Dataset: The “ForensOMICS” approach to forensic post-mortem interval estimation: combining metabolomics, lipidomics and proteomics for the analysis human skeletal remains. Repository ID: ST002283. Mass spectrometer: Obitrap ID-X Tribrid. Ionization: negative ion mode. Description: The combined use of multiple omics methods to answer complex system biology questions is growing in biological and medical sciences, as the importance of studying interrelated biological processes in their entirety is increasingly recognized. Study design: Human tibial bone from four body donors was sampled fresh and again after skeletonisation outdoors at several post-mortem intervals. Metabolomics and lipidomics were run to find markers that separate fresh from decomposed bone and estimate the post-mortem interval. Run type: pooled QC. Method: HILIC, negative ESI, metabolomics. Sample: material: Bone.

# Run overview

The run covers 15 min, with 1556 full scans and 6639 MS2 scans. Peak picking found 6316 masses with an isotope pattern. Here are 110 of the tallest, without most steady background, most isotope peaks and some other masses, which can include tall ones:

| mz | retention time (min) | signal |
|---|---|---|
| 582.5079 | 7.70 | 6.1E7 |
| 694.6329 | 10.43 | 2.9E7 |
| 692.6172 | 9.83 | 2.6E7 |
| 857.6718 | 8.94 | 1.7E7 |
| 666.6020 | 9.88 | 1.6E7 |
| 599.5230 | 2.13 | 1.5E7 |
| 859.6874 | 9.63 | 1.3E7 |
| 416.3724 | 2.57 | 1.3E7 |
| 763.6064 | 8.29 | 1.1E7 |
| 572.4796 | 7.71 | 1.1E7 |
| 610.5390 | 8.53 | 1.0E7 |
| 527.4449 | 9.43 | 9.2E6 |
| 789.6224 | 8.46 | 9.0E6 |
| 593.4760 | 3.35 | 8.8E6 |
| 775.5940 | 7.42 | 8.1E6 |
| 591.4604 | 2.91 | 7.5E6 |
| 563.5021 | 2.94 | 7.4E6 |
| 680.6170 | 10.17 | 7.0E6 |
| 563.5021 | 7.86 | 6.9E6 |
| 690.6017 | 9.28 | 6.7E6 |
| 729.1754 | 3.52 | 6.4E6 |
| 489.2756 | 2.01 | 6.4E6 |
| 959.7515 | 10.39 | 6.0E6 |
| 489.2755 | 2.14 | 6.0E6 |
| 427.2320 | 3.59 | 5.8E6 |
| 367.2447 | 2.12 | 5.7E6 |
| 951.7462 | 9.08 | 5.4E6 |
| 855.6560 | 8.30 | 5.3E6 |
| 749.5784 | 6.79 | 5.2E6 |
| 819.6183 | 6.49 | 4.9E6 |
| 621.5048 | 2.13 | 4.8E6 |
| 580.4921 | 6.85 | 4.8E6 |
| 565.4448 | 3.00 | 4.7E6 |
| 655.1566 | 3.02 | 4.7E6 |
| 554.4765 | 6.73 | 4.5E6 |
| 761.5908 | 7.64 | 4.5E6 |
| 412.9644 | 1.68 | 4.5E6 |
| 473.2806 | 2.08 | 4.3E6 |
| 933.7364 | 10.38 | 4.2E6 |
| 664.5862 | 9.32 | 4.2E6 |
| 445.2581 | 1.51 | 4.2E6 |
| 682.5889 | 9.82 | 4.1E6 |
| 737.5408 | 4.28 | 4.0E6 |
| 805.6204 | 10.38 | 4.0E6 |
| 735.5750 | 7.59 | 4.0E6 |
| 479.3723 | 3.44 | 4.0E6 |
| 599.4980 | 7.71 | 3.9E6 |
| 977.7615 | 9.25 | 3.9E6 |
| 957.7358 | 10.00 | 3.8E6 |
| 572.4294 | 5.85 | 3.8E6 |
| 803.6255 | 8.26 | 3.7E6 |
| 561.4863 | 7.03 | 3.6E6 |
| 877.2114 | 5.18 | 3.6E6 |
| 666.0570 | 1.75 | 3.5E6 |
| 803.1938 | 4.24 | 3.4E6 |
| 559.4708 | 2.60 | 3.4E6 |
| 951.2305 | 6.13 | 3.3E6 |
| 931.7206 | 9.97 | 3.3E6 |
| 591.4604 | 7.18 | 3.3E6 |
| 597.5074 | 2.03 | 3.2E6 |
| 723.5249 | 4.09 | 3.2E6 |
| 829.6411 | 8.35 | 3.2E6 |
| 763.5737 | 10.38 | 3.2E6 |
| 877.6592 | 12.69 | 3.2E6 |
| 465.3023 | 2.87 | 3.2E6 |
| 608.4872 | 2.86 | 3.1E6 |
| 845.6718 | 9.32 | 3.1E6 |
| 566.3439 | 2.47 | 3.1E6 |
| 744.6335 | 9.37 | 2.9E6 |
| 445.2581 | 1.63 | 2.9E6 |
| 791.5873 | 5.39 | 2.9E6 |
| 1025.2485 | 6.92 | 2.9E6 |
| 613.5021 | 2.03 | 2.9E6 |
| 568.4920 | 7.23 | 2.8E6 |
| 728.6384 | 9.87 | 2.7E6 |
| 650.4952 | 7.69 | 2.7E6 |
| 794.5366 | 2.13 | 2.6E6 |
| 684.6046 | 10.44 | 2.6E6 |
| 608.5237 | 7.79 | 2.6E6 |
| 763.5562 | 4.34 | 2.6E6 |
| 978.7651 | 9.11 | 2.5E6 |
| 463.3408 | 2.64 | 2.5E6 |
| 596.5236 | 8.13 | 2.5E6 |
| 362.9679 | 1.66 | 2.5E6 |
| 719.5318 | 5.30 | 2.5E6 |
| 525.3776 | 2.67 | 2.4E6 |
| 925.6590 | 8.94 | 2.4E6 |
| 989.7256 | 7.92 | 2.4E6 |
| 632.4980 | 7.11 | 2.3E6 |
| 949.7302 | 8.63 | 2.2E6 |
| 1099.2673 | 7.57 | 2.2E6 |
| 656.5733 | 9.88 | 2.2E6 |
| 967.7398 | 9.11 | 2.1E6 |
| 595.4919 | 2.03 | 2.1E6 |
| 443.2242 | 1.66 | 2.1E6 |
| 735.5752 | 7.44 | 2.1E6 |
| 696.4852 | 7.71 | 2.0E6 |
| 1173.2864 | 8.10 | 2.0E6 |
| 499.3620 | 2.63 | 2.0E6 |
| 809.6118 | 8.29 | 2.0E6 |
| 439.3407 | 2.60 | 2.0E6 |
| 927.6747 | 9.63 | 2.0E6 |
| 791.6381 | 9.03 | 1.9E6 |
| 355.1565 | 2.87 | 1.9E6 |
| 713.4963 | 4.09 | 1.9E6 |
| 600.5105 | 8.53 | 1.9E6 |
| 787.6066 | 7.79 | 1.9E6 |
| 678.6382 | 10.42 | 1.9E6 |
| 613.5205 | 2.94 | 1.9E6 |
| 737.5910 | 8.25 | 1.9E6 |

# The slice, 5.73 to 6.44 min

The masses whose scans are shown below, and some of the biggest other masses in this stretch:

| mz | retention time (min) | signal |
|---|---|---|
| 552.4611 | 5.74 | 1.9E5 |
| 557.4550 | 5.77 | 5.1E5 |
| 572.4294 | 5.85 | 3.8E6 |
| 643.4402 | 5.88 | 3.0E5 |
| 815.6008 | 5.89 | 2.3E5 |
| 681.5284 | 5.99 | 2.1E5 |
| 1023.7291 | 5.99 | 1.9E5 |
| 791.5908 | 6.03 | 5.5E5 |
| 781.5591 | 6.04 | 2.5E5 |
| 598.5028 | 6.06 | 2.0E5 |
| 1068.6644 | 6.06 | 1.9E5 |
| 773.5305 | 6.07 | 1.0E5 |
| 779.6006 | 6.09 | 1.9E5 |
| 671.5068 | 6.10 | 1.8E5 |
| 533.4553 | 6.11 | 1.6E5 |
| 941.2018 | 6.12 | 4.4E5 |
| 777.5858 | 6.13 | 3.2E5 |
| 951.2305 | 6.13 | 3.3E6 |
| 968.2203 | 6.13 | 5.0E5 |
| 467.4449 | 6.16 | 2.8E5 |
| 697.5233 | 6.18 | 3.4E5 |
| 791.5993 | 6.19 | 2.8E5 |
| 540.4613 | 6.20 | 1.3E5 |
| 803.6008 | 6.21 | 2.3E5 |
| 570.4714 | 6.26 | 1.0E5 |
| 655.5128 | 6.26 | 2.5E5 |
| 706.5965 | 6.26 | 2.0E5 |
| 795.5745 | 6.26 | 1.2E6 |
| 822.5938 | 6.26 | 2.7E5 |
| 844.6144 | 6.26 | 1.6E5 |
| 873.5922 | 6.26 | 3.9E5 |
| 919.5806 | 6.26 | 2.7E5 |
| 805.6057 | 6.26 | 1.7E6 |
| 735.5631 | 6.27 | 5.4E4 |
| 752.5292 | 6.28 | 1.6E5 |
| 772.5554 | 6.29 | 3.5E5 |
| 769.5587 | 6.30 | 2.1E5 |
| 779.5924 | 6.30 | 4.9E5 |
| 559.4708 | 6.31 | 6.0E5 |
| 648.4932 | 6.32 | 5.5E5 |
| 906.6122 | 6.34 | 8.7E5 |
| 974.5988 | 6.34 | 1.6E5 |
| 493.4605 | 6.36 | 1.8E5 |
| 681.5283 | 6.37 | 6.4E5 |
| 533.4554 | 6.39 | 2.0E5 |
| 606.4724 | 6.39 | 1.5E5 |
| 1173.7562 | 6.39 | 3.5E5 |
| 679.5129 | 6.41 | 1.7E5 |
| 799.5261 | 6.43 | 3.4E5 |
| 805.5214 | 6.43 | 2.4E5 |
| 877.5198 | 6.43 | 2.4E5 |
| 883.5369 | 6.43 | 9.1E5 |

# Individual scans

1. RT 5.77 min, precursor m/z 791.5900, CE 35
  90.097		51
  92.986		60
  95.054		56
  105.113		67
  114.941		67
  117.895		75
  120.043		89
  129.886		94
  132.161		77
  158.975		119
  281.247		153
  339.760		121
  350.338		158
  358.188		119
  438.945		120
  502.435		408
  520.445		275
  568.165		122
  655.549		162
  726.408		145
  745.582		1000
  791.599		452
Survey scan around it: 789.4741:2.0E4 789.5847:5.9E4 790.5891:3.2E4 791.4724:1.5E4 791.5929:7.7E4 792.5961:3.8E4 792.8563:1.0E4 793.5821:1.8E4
Ion formula probably C42H84N2O9P-. (p = 0.74).
Peak assignments:
  281.247 = C18H33O2-
  350.338 = C23H44NO-
  502.435 = C29H61NO3P-
  520.445 = C29H63NO4P-
  745.582 = C41H82N2O7P-

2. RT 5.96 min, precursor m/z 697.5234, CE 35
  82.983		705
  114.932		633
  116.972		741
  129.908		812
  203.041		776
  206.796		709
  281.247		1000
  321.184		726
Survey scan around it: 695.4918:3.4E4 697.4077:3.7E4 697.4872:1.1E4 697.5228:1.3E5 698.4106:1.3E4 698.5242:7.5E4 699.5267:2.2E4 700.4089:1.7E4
Reads as inorganic or metal-containing ion. (p = 0.65)

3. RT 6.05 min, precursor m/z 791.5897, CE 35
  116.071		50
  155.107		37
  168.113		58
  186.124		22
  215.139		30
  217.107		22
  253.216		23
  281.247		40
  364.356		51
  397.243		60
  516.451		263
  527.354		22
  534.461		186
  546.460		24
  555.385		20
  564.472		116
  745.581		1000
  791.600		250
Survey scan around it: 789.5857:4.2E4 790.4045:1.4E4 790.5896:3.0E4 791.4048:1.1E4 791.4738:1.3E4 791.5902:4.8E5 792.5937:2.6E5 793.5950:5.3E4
Precursor loses CH2O2 to 745.581. No confident formula. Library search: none.

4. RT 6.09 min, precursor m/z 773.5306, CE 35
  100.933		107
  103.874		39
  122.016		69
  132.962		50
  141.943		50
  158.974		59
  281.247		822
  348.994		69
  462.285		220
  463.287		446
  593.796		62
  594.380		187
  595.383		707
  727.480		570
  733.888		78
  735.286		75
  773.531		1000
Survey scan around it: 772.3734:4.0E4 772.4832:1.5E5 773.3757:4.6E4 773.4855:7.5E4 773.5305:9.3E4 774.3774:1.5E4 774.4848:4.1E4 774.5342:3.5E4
The ion is C42H78O10P-. A better scan would help confirm this. The spectrum may be mixed.

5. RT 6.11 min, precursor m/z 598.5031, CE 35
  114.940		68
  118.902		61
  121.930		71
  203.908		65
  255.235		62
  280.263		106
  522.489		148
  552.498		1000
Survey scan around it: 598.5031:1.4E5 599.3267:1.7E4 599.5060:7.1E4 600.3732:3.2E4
The ion is C35H68NO6-. (p = 1.00).
Peak assignments:
  280.263 = C18H34NO-
  522.489 = C33H64NO3-
  552.498 = C34H66NO4-

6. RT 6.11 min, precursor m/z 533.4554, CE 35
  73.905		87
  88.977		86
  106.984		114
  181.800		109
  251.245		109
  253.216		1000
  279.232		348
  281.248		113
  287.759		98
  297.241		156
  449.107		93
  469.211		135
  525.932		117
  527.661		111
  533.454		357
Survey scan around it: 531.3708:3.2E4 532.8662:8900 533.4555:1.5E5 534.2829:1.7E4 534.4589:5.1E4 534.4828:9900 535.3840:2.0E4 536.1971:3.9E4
The ion is C34H61O4-. A better scan would help confirm this. (p = 0.95).
Peak assignments:
  253.216 = C16H29O2-
  279.232 = C18H31O2-
  281.248 = C18H33O2-
  297.241 = C18H33O3-
  533.454 = C34H61O4- (precursor)

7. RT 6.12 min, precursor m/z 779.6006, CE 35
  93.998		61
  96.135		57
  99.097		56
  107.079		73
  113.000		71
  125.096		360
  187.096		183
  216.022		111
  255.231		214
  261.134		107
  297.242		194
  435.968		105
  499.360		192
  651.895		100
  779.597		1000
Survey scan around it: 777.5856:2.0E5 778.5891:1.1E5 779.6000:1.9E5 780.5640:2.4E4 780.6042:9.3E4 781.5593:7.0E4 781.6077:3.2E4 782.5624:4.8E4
C46H83O9-; most likely C46H84O9 as [M-H]-. No structure assigned. (p = 0.92).
Peak assignments:
  125.096 = C8H13O-
  187.096 = C9H15O4-
  255.231 = C16H31O2-
  261.134 = C12H21O6-
  297.242 = C18H33O3-
  499.360 = C28H51O7-
  779.597 = C46H83O9- (precursor)

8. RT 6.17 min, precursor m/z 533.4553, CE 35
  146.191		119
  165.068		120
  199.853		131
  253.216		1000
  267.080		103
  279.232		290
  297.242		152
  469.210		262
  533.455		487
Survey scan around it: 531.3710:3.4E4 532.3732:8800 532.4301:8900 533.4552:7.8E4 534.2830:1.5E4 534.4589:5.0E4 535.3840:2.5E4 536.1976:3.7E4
The ion is C34H61O4-. (p = 1.00).
Peak assignments:
  253.216 = C16H29O2-
  279.232 = C18H31O2-
  297.242 = C18H33O3-
  533.455 = C34H61O4- (precursor)

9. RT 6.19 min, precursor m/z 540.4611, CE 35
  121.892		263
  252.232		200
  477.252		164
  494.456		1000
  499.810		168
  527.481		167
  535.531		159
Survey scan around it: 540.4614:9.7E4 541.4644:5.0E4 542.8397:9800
Ion formula probably C32H62NO5-. (p = 0.78).
Peak assignments:
  252.232 = C16H30NO-
  494.456 = C31H60NO3-

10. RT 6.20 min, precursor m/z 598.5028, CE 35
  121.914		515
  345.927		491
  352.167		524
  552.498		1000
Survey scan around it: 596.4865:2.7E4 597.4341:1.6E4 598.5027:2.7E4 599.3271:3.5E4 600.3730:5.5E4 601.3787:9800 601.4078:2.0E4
Ion formula probably C35H68NO6-. Some main peaks are unassigned, so the spectrum may be mixed.

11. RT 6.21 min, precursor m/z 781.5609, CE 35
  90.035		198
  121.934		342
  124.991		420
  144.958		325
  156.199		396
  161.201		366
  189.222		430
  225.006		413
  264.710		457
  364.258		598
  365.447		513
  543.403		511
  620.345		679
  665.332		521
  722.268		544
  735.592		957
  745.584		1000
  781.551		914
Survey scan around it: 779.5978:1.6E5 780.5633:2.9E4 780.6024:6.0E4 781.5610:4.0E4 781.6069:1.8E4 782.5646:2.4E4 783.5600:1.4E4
Precursor loses HCl to 745.584. No confident formula. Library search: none.

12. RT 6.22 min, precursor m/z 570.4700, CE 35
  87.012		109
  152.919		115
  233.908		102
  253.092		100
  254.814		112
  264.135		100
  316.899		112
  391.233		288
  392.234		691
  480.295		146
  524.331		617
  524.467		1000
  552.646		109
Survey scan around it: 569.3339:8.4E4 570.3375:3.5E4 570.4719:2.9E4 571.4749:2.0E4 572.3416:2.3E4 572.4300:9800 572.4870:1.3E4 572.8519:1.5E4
Ion formula probably C33H64NO6-. Some main peaks are unassigned, so the spectrum may be mixed. The spectrum may be mixed.

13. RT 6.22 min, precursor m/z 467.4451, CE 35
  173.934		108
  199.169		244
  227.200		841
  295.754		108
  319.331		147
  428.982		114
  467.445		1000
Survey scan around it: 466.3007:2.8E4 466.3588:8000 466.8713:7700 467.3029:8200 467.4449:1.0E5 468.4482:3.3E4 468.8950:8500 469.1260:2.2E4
C30H59O3-; most likely C30H60O3 as [M-H]-. No structure assigned. A better scan would help confirm this. (p = 0.70).
Peak assignments:
  199.169 = C12H23O2-
  227.200 = C14H27O2-
  467.445 = C30H59O3- (precursor)

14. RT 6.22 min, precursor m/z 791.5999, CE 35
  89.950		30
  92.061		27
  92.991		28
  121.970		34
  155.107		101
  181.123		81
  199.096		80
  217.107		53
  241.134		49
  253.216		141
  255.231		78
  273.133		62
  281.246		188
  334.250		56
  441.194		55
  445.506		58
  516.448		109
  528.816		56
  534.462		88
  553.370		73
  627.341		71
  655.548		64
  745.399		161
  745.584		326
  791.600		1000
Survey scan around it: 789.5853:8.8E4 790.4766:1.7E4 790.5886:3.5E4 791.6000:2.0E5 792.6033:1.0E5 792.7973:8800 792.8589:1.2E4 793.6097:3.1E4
Ion formula probably C47H83O9-. A better scan would help confirm this. (p = 0.88).
Peak assignments:
  155.107 = C9H15O2-
  181.123 = C11H17O2-
  199.096 = C10H15O4-
  217.107 = C10H17O5-
  253.216 = C16H29O2-
  255.231 = C16H31O2-
  273.133 = C13H21O6-
  281.246 = C18H33O2-
  553.370 = C31H53O8-
  791.600 = C47H83O9- (precursor)

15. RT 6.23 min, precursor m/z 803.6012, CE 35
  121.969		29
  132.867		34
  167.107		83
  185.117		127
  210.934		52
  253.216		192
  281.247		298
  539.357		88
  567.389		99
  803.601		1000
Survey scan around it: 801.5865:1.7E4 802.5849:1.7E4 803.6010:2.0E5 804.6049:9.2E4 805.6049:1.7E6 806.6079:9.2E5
Ion formula probably C48H83O9-.
Peak assignments:
  167.107 = C10H15O2-
  185.117 = C10H17O3-
  253.216 = C16H29O2-
  281.247 = C18H33O2-
  539.357 = C30H51O8-
  567.389 = C32H55O8-
  803.601 = C48H83O9- (precursor)

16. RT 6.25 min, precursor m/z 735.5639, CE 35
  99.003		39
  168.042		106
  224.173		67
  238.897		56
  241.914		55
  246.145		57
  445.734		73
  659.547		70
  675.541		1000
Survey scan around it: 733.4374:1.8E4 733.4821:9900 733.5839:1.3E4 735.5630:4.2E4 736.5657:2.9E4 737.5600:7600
Level 3: SM 33:0;O2 | C38H79N2O6P | [M+HCOO]-. Only the total of carbons and double bonds is known.
Peak assignments:
  168.042 = C4H11NO4P-
  675.541 = C37H76N2O6P-

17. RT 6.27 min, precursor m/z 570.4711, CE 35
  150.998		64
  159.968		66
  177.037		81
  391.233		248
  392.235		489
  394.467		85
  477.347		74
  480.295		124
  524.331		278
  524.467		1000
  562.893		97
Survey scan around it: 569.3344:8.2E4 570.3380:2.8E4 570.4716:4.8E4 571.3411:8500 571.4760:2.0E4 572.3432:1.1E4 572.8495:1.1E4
Ion formula probably C33H64NO6-. Some main peaks are unassigned, so the spectrum may be mixed.

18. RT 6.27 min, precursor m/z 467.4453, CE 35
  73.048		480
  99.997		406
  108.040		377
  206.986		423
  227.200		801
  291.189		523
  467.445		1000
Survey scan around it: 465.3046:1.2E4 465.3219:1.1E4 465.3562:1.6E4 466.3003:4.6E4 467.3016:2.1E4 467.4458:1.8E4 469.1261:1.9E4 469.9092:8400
Ion formula probably C30H59O3-. A better scan would help confirm this. Some main peaks are unassigned, so the spectrum may be mixed. The spectrum may be mixed.

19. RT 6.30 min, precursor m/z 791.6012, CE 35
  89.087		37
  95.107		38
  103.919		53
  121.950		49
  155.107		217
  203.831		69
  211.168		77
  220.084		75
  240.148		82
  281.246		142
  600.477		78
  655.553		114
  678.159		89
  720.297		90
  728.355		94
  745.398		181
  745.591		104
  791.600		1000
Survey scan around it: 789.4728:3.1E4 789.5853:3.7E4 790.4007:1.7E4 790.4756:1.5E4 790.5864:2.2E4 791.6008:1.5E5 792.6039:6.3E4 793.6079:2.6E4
Ion formula probably C47H83O9-. A better scan would help confirm this.

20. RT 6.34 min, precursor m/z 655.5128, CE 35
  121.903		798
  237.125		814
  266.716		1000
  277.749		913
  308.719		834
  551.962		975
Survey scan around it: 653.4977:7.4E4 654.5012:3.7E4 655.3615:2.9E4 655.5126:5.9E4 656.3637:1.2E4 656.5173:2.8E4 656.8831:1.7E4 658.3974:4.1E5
Reads as inorganic or metal-containing ion. (p = 0.65)

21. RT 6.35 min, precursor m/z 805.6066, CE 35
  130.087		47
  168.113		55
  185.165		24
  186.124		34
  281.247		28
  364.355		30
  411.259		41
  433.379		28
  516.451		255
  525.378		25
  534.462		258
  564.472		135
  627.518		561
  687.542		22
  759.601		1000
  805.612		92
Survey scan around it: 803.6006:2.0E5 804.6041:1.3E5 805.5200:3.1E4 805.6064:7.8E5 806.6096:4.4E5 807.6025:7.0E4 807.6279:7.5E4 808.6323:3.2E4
Ion formula probably C45H81N4O8-. (p = 0.54).
Peak assignments:
  130.087 = C6H12NO2-
  168.113 = C8H14N3O-
  411.259 = C20H35N4O5-
  516.451 = C32H58N3O2-
  759.601 = C44H79N4O6-
  805.612 = C45H81N4O8- (precursor)

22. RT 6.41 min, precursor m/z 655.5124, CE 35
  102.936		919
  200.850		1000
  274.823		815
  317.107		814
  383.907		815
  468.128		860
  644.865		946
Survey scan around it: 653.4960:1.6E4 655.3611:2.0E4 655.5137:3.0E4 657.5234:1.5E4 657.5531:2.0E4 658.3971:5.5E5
Reads as inorganic or metal-containing ion. (p = 0.65)

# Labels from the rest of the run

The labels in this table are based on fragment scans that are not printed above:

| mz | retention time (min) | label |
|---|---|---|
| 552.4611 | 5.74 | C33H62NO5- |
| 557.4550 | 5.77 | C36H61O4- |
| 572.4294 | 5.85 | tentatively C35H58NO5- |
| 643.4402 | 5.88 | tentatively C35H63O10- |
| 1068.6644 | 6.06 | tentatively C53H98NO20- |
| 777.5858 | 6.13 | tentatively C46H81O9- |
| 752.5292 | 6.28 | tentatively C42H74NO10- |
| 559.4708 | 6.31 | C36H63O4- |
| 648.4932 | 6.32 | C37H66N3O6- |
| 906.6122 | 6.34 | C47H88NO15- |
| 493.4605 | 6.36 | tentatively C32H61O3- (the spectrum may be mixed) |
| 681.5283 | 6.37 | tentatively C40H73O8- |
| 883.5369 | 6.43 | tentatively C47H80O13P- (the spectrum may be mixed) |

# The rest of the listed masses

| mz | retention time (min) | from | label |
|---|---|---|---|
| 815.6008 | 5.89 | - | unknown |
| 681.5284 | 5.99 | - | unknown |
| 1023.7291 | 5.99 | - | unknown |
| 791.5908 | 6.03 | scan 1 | tentatively C42H84N2O9P- |
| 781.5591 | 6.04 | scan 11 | unknown |
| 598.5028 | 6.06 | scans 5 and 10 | C35H68NO6- |
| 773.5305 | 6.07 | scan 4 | probably C42H78O10P- (the spectrum may be mixed) |
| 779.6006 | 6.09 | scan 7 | probably C46H84O9 [M-H]- |
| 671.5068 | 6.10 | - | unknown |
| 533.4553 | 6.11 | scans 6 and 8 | probably C34H61O4- |
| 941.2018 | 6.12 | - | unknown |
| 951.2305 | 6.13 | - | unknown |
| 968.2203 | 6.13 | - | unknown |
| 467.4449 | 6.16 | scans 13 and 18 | probably C30H60O3 [M-H]- |
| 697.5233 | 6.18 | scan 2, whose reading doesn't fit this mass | unknown |
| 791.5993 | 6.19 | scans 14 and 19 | tentatively C47H83O9- |
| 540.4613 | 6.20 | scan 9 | tentatively C32H62NO5- |
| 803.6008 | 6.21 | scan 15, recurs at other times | tentatively C48H83O9- (perhaps background, or a peak's tail) |
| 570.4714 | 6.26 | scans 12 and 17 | tentatively C33H64NO6- (the spectrum may be mixed) |
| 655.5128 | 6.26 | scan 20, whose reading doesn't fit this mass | unknown |
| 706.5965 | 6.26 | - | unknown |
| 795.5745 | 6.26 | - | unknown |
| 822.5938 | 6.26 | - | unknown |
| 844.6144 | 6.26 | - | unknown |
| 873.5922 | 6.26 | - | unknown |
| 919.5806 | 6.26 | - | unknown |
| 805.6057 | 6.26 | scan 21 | tentatively C45H81N4O8- |
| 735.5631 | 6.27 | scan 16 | SM 33:0;O2, C38H79N2O6P [M+HCOO]- |
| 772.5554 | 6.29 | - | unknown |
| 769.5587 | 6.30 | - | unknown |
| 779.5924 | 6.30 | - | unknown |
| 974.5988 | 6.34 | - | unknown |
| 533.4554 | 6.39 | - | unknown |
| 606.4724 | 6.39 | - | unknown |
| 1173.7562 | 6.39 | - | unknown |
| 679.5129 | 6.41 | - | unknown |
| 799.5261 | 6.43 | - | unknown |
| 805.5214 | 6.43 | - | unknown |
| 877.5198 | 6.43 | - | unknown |